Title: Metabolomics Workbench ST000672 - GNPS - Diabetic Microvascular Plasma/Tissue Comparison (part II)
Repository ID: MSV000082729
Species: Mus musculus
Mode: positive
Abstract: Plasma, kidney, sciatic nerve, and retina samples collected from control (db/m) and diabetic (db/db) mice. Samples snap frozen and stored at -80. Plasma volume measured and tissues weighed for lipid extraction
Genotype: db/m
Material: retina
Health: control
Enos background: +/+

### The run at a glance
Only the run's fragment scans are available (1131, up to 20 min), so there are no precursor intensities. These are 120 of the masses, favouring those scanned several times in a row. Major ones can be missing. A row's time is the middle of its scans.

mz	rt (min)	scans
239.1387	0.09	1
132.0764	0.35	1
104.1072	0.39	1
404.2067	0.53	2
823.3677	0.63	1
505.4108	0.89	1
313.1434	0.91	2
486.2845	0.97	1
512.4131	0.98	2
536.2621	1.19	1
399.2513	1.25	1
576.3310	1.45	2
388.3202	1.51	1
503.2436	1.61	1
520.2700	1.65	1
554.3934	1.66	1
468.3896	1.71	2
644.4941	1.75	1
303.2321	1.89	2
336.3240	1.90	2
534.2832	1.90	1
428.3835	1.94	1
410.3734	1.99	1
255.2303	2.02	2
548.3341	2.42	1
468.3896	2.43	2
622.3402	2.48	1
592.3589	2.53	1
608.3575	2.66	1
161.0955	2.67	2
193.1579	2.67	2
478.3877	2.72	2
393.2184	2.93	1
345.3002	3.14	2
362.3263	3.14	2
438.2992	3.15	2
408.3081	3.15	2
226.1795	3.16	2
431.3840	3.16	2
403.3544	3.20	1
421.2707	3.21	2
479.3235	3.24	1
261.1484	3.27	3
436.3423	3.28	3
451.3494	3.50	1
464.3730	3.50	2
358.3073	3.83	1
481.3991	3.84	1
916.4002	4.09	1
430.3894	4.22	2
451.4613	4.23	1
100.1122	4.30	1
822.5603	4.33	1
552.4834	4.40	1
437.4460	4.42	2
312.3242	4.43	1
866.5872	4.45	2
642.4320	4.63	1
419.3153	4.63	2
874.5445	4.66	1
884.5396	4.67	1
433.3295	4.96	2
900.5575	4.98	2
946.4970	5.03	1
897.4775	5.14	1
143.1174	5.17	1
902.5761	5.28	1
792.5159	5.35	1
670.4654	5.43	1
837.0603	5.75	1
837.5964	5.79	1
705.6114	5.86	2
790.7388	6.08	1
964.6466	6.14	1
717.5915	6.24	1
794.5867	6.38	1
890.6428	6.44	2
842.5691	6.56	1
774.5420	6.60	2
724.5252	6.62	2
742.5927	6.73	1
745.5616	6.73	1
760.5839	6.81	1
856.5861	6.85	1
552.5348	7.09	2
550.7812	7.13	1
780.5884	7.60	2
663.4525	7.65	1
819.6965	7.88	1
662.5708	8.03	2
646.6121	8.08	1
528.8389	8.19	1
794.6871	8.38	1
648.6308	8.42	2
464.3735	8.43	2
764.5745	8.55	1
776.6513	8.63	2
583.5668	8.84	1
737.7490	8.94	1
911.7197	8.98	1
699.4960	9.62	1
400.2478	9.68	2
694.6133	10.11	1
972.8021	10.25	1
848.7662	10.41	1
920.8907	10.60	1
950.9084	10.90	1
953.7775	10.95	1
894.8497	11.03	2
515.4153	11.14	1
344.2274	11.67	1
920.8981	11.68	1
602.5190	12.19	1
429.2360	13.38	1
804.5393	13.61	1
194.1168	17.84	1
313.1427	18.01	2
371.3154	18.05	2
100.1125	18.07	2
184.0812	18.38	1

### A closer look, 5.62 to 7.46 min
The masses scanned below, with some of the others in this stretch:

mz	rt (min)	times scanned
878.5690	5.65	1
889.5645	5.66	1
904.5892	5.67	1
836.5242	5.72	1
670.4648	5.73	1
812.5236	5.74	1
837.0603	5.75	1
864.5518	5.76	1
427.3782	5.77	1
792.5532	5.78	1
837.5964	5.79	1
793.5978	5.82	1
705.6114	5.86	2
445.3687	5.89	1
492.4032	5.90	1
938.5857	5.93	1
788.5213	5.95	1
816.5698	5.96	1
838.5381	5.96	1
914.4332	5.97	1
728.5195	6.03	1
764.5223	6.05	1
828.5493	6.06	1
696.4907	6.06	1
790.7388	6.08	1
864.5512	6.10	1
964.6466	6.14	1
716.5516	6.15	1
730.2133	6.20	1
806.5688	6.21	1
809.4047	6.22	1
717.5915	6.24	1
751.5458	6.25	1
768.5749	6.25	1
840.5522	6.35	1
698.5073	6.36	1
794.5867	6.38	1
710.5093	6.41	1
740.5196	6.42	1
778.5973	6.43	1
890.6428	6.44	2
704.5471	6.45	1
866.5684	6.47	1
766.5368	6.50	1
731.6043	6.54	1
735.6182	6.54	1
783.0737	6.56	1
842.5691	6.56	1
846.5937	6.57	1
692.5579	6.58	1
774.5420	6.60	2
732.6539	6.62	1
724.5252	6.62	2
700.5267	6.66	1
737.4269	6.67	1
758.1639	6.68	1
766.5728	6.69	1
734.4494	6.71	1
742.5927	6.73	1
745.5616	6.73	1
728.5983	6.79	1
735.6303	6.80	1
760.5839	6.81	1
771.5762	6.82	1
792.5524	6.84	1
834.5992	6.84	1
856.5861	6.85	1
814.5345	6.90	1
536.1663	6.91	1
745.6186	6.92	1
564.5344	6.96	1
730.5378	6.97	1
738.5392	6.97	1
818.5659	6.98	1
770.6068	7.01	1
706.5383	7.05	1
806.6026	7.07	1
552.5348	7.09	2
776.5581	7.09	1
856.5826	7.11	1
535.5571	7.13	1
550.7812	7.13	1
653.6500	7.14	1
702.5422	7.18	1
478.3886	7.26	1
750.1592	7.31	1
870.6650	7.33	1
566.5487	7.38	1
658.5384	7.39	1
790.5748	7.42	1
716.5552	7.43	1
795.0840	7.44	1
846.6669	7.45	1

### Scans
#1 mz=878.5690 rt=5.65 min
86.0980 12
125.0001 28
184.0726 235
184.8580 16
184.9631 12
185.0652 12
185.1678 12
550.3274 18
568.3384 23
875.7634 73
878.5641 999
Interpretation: Level 3: PC 44:12 | C52H80NO8P | [M+H]+.
Peak assignments:
- 125.0001 = C2H6O4P+
- 184.0726 = C5H15NO4P+
- 550.3274 = C30H49NO6P+
- 568.3384 = C30H51NO7P+
- 878.5641 = precursor

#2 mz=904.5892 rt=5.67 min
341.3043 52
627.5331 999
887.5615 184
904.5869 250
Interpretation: Ion C47H87NO13P+, likely [M+NH4]+ of C47H83O13P; structure open. (p = 0.99). Class: Glycerophospholipids.
Peak assignments:
- 341.3043 = C21H41O3+
- 627.5331 = C41H71O4+
- 887.5615 = C47H84O13P+ (NH3 lost)
- 904.5869 = precursor

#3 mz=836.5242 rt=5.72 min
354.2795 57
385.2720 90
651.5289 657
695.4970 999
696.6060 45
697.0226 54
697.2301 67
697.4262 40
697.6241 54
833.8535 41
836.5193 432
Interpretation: Ion formula C49H75NO8P+; adduct and structure open. (p = 0.95). Class: Glycerophospholipids.
Peak assignments:
- 354.2795 = C24H36NO+
- 697.4262 = C41H62O7P+ (C8H13NO lost)
- 836.5193 = precursor

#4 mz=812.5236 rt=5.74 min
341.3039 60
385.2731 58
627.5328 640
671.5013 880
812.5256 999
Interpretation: Fragments are those of a phosphatidylethanolamine. Mass fits PE 42:10, C47H74NO8P, as [M+H]+. Only the total of carbons and double bonds is known.
Peak assignments:
- 341.3039 = C21H41O3+
- 627.5328 = C41H71O4+ (C6H4NO4P lost)
- 812.5256 = precursor

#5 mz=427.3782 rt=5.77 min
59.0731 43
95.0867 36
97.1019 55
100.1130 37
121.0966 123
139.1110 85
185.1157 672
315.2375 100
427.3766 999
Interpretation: Ion C26H51O4+, likely [M+H]+ of C26H50O4; structure open.

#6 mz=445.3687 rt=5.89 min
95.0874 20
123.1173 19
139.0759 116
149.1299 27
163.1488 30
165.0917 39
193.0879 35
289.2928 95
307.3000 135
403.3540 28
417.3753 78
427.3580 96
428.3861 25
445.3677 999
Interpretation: Best ion formula, uncertain: C29H49O3+. This scan alone may not settle the call. (p = 0.77).
Peak assignments:
- 123.1173 = C9H15+
- 139.0759 = C8H11O2+
- 163.1488 = C12H19+
- 165.0917 = C10H13O2+
- 307.3000 = C21H39O+ (C8H10O2 lost)
- 427.3580 = C29H47O2+ (H2O lost)
- 445.3677 = precursor

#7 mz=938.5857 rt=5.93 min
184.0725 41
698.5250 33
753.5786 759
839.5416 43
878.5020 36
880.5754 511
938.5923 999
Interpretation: Ion formula C54H85NO10P+; adduct and structure open.

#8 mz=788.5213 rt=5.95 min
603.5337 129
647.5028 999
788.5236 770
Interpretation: Ion formula C45H75NO8P+; adduct and structure open. (p = 0.90). Class: Glycerophospholipids.
Peak assignments:
- 603.5337 = C39H71O4+ (C6H4NO4P lost)
- 647.5028 = C43H67O4+ (C2H8NO4P lost)
- 788.5236 = precursor

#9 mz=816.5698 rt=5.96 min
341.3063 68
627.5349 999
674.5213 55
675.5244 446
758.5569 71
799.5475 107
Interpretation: Best ion formula, uncertain: C44H83NO10P+. (p = 0.90). Class: Glycerophospholipids.
Peak assignments:
- 341.3063 = C21H41O3+
- 627.5349 = C41H71O4+
- 799.5475 = C44H80O10P+ (NH3 lost)

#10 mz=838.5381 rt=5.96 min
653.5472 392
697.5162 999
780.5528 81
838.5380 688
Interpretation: Level 3: PE 44:11 | C49H76NO8P | [M+H]+. Only the total of carbons and double bonds is known.
Peak assignments:
- 653.5472 = C43H73O4+ (C6H4NO4P lost)
- 838.5380 = precursor

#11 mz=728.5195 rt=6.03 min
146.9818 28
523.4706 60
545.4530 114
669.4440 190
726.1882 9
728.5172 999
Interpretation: Ion C38H76NNaO8P+, likely [M+Na]+ of C38H76NO8P; structure open. (p = 0.75). Class: Glycerophospholipids.
Peak assignments:
- 146.9818 = C2H5NaO4P+
- 545.4530 = C33H62NaO4+ (C5H14NO4P lost)
- 669.4440 = C35H67NaO8P+ (C3H9N lost)
- 728.5172 = precursor

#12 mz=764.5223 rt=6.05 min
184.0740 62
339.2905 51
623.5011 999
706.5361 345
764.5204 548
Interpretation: Ion formula C43H75NO8P+; adduct and structure open.

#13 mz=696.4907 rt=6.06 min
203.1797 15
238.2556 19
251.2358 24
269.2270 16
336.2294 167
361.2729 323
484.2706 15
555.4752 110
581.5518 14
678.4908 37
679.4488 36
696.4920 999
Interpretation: A weak lead: PE O-34:5, C39H70NO7P, [M+H]+. (p = 0.53).
Peak assignments:
- 203.1797 = C15H23+
- 251.2358 = C17H31O+
- 269.2270 = C20H29+
- 336.2294 = C16H35NO4P+
- 361.2729 = C23H37O3+
- 555.4752 = C37H63O3+ (C2H8NO4P lost)
- 696.4920 = precursor

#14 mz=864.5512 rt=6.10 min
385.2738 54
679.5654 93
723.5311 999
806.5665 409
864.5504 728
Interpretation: Level 3: PE 46:12 | C51H78NO8P | [M+H]+.
Peak assignments:
- 385.2738 = C25H37O3+
- 679.5654 = C45H75O4+ (C6H4NO4P lost)
- 864.5504 = precursor

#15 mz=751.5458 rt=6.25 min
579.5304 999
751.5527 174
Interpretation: Ion formula C40H80O10P+; adduct and structure open. This scan alone may not settle the call.

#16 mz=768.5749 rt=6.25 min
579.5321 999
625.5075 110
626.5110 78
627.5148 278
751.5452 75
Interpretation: Level 3: PG 34:0 | C40H79O10P | [M+NH4]+.
Peak assignments:
- 579.5321 = C37H71O4+
- 625.5075 = C37H69O7+
- 626.5110 = C33H73NO7P+ (C7H10O3 lost)
- 627.5148 = C37H72O5P+
- 751.5452 = C40H80O10P+ (NH3 lost)

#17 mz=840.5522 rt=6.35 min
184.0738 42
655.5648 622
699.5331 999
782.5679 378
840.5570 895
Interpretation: Lipid: PE 44:10 (C49H78NO8P, [M+H]+). Sum composition; the individual chains are not resolved.
Peak assignments:
- 655.5648 = C43H75O4+ (C6H4NO4P lost)
- 840.5570 = precursor

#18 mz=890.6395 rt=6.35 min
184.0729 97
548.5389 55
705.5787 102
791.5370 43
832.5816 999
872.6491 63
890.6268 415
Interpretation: Best ion formula, uncertain: C48H92NO11S+. This scan alone may not settle the call. Some main peaks are unassigned, so the spectrum may be mixed.

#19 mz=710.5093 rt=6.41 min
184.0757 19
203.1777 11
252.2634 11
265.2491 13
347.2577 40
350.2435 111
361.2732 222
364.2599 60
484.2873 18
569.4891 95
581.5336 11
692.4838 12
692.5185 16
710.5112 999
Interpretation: Ion formula C40H73NO7P+; adduct and structure open. (p = 0.99). Class: Glycerophospholipids.
Peak assignments:
- 184.0757 = C12H10NO+
- 347.2577 = C22H35O3+
- 350.2435 = C17H37NO4P+
- 361.2732 = C23H37O3+
- 364.2599 = C18H39NO4P+
- 710.5112 = precursor

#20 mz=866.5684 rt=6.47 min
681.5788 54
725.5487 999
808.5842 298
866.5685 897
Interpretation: Ion formula C51H81NO8P+; adduct and structure open.

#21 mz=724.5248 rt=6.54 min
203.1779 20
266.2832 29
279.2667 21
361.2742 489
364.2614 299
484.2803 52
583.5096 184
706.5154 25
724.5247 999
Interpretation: A weak lead: PE O-36:5, C41H74NO7P, [M+H]+. (p = 0.59).
Peak assignments:
- 266.2832 = C18H36N+
- 279.2667 = C19H35O+
- 361.2742 = C23H37O3+
- 484.2803 = C25H43NO6P+
- 583.5096 = C39H67O3+ (C2H8NO4P lost)
- 706.5154 = C41H73NO6P+ (H2O lost)
- 724.5247 = precursor

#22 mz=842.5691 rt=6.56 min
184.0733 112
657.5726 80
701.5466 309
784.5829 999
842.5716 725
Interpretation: Level 4: C49H81NO8P+.
Peak assignments:
- 184.0733 = C5H15NO4P+
- 842.5716 = precursor

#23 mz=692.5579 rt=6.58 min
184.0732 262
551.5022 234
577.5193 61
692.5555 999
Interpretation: Lipid PC O-30:0 (C38H78NO7P, [M+H]+); chains and positions are not fixed. (p = 0.97).
Peak assignments:
- 184.0732 = C5H15NO4P+
- 551.5022 = C35H67O4+
- 577.5193 = C37H69O4+
- 692.5555 = precursor

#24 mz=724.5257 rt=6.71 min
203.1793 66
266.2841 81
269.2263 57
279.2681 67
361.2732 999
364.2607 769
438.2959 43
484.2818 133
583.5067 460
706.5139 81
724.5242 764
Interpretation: A weak lead: PE O-36:5, C41H74NO7P, [M+H]+. (p = 0.59).
Peak assignments:
- 203.1793 = C15H23+
- 266.2841 = C18H36N+
- 269.2263 = C20H29+
- 279.2681 = C19H35O+
- 361.2732 = C23H37O3+
- 364.2607 = C18H39NO4P+
- 438.2959 = C21H45NO6P+
- 484.2818 = C25H43NO6P+
- 583.5067 = C39H67O3+ (C2H8NO4P lost)
- 706.5139 = C41H73NO6P+ (H2O lost)
- 724.5242 = precursor

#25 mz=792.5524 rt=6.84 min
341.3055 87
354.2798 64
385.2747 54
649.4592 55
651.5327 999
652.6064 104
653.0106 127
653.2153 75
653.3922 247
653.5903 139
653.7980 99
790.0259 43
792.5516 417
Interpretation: [M+H]+ of PE 40:6, C45H78NO8P (rule-based lipid annotation). Sum composition; the individual chains are not resolved.
Peak assignments:
- 341.3055 = C21H41O3+
- 354.2798 = C24H36NO+
- 385.2747 = C25H37O3+
- 649.4592 = C38H66O6P+ (C7H13NO2 lost)
- 652.6064 = C44H78NO2+ (CHO6P lost)
- 653.5903 = C44H77O3+ (CH2NO5P lost)
- 792.5516 = precursor

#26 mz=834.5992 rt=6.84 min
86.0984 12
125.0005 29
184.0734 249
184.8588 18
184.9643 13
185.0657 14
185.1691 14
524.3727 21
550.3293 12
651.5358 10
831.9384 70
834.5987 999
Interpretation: [M+H]+ of PC 40:6, C48H84NO8P (rule-based lipid annotation). Only the total of carbons and double bonds is known.
Peak assignments:
- 125.0005 = C2H6O4P+
- 184.0734 = C5H15NO4P+
- 550.3293 = C30H49NO6P+
- 834.5987 = precursor

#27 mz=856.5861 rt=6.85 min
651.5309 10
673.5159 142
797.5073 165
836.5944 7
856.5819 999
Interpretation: Appears at about the same time as scan 26, and together they fit one molecule, C48H84NO8P, as [M+H]+ there and [M+Na]+ here. The ion is then C48H84NNaO8P+.
Peak assignments:
- 797.5073 = C45H75NaO8P+ (C3H9N lost)
- 856.5819 = precursor

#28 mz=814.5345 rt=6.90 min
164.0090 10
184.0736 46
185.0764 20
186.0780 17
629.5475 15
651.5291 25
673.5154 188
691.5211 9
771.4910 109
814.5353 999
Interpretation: Comes out with scan 25, and together they fit one molecule, C45H78NO8P, as [M+H]+ there and [M+Na]+ here. That would make the ion C45H78NNaO8P+.

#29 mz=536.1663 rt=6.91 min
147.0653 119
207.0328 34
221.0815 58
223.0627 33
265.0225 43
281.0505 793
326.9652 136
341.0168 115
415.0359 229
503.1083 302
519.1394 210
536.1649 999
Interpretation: Likely siloxane background ion. (p = 0.95)

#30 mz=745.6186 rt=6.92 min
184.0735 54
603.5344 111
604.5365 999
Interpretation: Ion formula C42H86N2O6P+; adduct and structure open.

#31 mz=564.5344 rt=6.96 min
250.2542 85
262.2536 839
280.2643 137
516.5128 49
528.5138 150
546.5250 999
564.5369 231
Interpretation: A weak lead: Cer 36:2;O2, C36H69NO3, [M+H]+. (p = 0.58).
Peak assignments:
- 250.2542 = C17H32N+
- 262.2536 = C18H32N+
- 280.2643 = C18H34NO+
- 516.5128 = C35H66NO+ (CH4O2 lost)
- 528.5138 = C36H66NO+ (2 H2O lost)
- 546.5250 = C36H68NO2+ (H2O lost)
- 564.5369 = precursor

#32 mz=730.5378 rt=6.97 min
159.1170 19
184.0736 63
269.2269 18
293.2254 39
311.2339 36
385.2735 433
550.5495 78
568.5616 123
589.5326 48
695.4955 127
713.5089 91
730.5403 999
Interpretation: Best ion formula, uncertain: C47H72NO5+.
Peak assignments:
- 159.1170 = C12H15+
- 269.2269 = C20H29+
- 293.2254 = C22H29+
- 385.2735 = C25H37O3+
- 589.5326 = C42H69O+ (C5H3NO4 lost)
- 730.5403 = precursor

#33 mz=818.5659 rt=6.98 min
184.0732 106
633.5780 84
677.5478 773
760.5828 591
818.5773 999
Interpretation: Best ion formula, uncertain: C47H81NO8P+.

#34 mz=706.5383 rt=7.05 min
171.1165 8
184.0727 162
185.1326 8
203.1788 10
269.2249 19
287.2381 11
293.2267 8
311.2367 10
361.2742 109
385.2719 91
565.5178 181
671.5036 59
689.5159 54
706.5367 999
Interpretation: Ion formula C38H77NO8P+; adduct and structure open. (p = 0.98). Class: Glycerophospholipids.
Peak assignments:
- 171.1165 = C13H15+
- 184.0727 = C5H15NO4P+
- 185.1326 = C14H17+
- 203.1788 = C15H23+
- 269.2249 = C20H29+
- 287.2381 = C20H31O+
- 293.2267 = C22H29+
- 311.2367 = C22H31O+
- 361.2742 = C23H37O3+
- 565.5178 = C36H69O4+ (C2H8NO4P lost)
- 671.5036 = C38H72O7P+ (H2O + NH3 lost)
- 706.5367 = precursor

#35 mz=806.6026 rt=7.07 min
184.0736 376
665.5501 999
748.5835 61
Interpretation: Best ion formula, uncertain: C47H85NO7P+. (p = 0.61).
Peak assignments:
- 184.0736 = C5H15NO4P+

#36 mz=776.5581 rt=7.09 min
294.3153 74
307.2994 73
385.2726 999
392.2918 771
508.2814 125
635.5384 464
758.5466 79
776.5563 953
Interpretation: A weak lead: PE O-40:7, C45H78NO7P, [M+H]+. (p = 0.51).
Peak assignments:
- 294.3153 = C20H40N+
- 307.2994 = C21H39O+
- 392.2918 = C20H43NO4P+
- 508.2814 = C27H43NO6P+
- 758.5466 = C45H77NO6P+ (H2O lost)
- 776.5563 = precursor

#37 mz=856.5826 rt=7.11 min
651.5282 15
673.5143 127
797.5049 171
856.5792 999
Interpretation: Ion C48H84NNaO8P+, likely [M+Na]+ of C48H84NO8P; structure open. (p = 0.88). Class: Glycerophospholipids.
Peak assignments:
- 797.5049 = C45H75NaO8P+ (C3H9N lost)
- 856.5792 = precursor

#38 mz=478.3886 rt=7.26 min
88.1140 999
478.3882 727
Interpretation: Best ion formula, uncertain: C29H52NO4+. This scan alone may not settle the call. Some main peaks are unassigned, so the spectrum may be mixed.

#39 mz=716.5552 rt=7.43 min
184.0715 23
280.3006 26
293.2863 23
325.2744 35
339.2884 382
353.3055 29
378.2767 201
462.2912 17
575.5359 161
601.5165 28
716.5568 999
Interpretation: Ion formula C40H79NO7P+; adduct and structure open. (p = 1.00). Class: Glycerophospholipids.
Peak assignments:
- 280.3006 = C19H38N+
- 325.2744 = C20H37O3+
- 339.2884 = C21H39O3+
- 353.3055 = C22H41O3+
- 378.2767 = C19H41NO4P+
- 601.5165 = C39H69O4+
- 716.5568 = precursor

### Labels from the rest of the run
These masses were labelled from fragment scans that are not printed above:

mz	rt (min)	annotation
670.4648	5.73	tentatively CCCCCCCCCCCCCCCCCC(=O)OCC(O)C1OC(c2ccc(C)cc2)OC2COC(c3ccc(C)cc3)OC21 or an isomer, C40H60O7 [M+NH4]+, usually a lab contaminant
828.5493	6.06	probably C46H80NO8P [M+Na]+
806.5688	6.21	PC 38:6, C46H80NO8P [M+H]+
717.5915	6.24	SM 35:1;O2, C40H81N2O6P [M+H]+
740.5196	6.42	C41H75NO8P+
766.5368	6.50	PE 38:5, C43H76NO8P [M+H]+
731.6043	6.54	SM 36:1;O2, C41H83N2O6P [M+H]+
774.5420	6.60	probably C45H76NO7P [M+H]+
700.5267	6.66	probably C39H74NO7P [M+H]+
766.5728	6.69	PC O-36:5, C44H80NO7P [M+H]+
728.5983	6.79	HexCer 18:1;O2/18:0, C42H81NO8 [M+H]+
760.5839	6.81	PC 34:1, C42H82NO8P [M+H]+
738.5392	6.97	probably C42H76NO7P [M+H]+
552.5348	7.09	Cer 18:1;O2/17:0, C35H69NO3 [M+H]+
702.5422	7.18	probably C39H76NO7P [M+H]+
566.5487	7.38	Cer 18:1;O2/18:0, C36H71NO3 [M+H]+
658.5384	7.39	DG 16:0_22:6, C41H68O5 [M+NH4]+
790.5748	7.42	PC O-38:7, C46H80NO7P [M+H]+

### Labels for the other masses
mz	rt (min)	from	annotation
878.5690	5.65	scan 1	PC 44:12, C52H80NO8P [M+H]+
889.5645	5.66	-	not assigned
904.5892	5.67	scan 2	probably C47H83O13P [M+NH4]+
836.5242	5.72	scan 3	C49H75NO8P+
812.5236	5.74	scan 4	PE 42:10, C47H74NO8P [M+H]+
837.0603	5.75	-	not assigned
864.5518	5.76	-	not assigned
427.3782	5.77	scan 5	probably C26H50O4 [M+H]+
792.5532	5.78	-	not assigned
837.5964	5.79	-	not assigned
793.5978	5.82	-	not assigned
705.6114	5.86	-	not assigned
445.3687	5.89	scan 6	tentatively C29H49O3+
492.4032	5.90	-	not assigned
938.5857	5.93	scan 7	probably C54H85NO10P+
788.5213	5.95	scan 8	C45H75NO8P+
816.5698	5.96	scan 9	tentatively C44H83NO10P+
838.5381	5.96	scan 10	PE 44:11, C49H76NO8P [M+H]+
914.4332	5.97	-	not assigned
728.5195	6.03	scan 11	probably C38H76NO8P [M+Na]+
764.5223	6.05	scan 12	probably C43H75NO8P+
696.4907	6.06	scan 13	tentatively PE O-34:5, C39H70NO7P [M+H]+
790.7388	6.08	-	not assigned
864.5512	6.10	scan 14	PE 46:12, C51H78NO8P [M+H]+
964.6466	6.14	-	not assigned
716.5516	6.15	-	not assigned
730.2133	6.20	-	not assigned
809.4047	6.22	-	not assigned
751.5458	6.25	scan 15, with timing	probably [M+H]+ of the molecule that gives 768.5749 (PG 34:0 or its isomer BMP)
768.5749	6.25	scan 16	PG 34:0 or its isomer BMP, C40H79O10P [M+NH4]+
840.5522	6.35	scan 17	PE 44:10, C49H78NO8P [M+H]+
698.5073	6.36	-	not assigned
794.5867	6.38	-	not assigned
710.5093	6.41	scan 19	C40H73NO7P+
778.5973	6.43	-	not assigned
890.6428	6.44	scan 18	tentatively C48H92NO11S+ (the spectrum may be mixed)
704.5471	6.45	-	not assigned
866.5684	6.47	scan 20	probably C51H81NO8P+
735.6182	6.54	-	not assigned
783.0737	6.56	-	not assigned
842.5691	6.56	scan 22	C49H81NO8P+
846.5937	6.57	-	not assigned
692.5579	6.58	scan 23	PC O-30:0, C38H78NO7P [M+H]+
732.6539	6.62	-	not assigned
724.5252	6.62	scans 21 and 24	tentatively PE O-36:5, C41H74NO7P [M+H]+
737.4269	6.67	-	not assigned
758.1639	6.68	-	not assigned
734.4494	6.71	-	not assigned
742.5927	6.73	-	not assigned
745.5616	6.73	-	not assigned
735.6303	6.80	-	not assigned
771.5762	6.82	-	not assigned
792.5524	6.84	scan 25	PE 40:6, C45H78NO8P [M+H]+
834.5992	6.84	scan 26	PC 40:6, C48H84NO8P [M+H]+
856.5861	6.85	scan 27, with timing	probably [M+Na]+ of the molecule that gives 834.5992 (PC 40:6)
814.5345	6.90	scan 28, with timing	probably [M+Na]+ of the molecule that gives 792.5524 (PE 40:6)
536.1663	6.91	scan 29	probably a siloxane background ion
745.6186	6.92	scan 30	probably C42H86N2O6P+
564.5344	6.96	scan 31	tentatively Cer 36:2;O2, C36H69NO3 [M+H]+
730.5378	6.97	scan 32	tentatively C47H72NO5+
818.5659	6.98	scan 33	tentatively C47H81NO8P+
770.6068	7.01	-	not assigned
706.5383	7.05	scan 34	C38H77NO8P+
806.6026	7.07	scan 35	tentatively C47H85NO7P+
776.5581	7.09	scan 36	tentatively PE O-40:7, C45H78NO7P [M+H]+
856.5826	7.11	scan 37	probably C48H84NO8P [M+Na]+
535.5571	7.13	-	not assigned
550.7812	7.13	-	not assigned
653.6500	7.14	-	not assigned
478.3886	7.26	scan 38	tentatively C29H52NO4+ (the spectrum may be mixed)
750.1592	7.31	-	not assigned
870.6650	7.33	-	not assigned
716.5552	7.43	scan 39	C40H79NO7P+
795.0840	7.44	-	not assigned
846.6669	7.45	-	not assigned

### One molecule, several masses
- At 6.25 min, 2 masses probably come from one molecule, PG 34:0 or its isomer BMP (C40H79O10P): 768.5749 [M+NH4]+ and 751.5458 [M+H]+.
- At 6.84 min, 2 masses probably come from one molecule, PE 40:6 (C45H78NO8P): 792.5524 [M+H]+ and 814.5345 [M+Na]+.
- At 6.84 min, 2 masses probably come from one molecule, PC 40:6 (C48H84NO8P): 834.5992 [M+H]+ and 856.5861 [M+Na]+.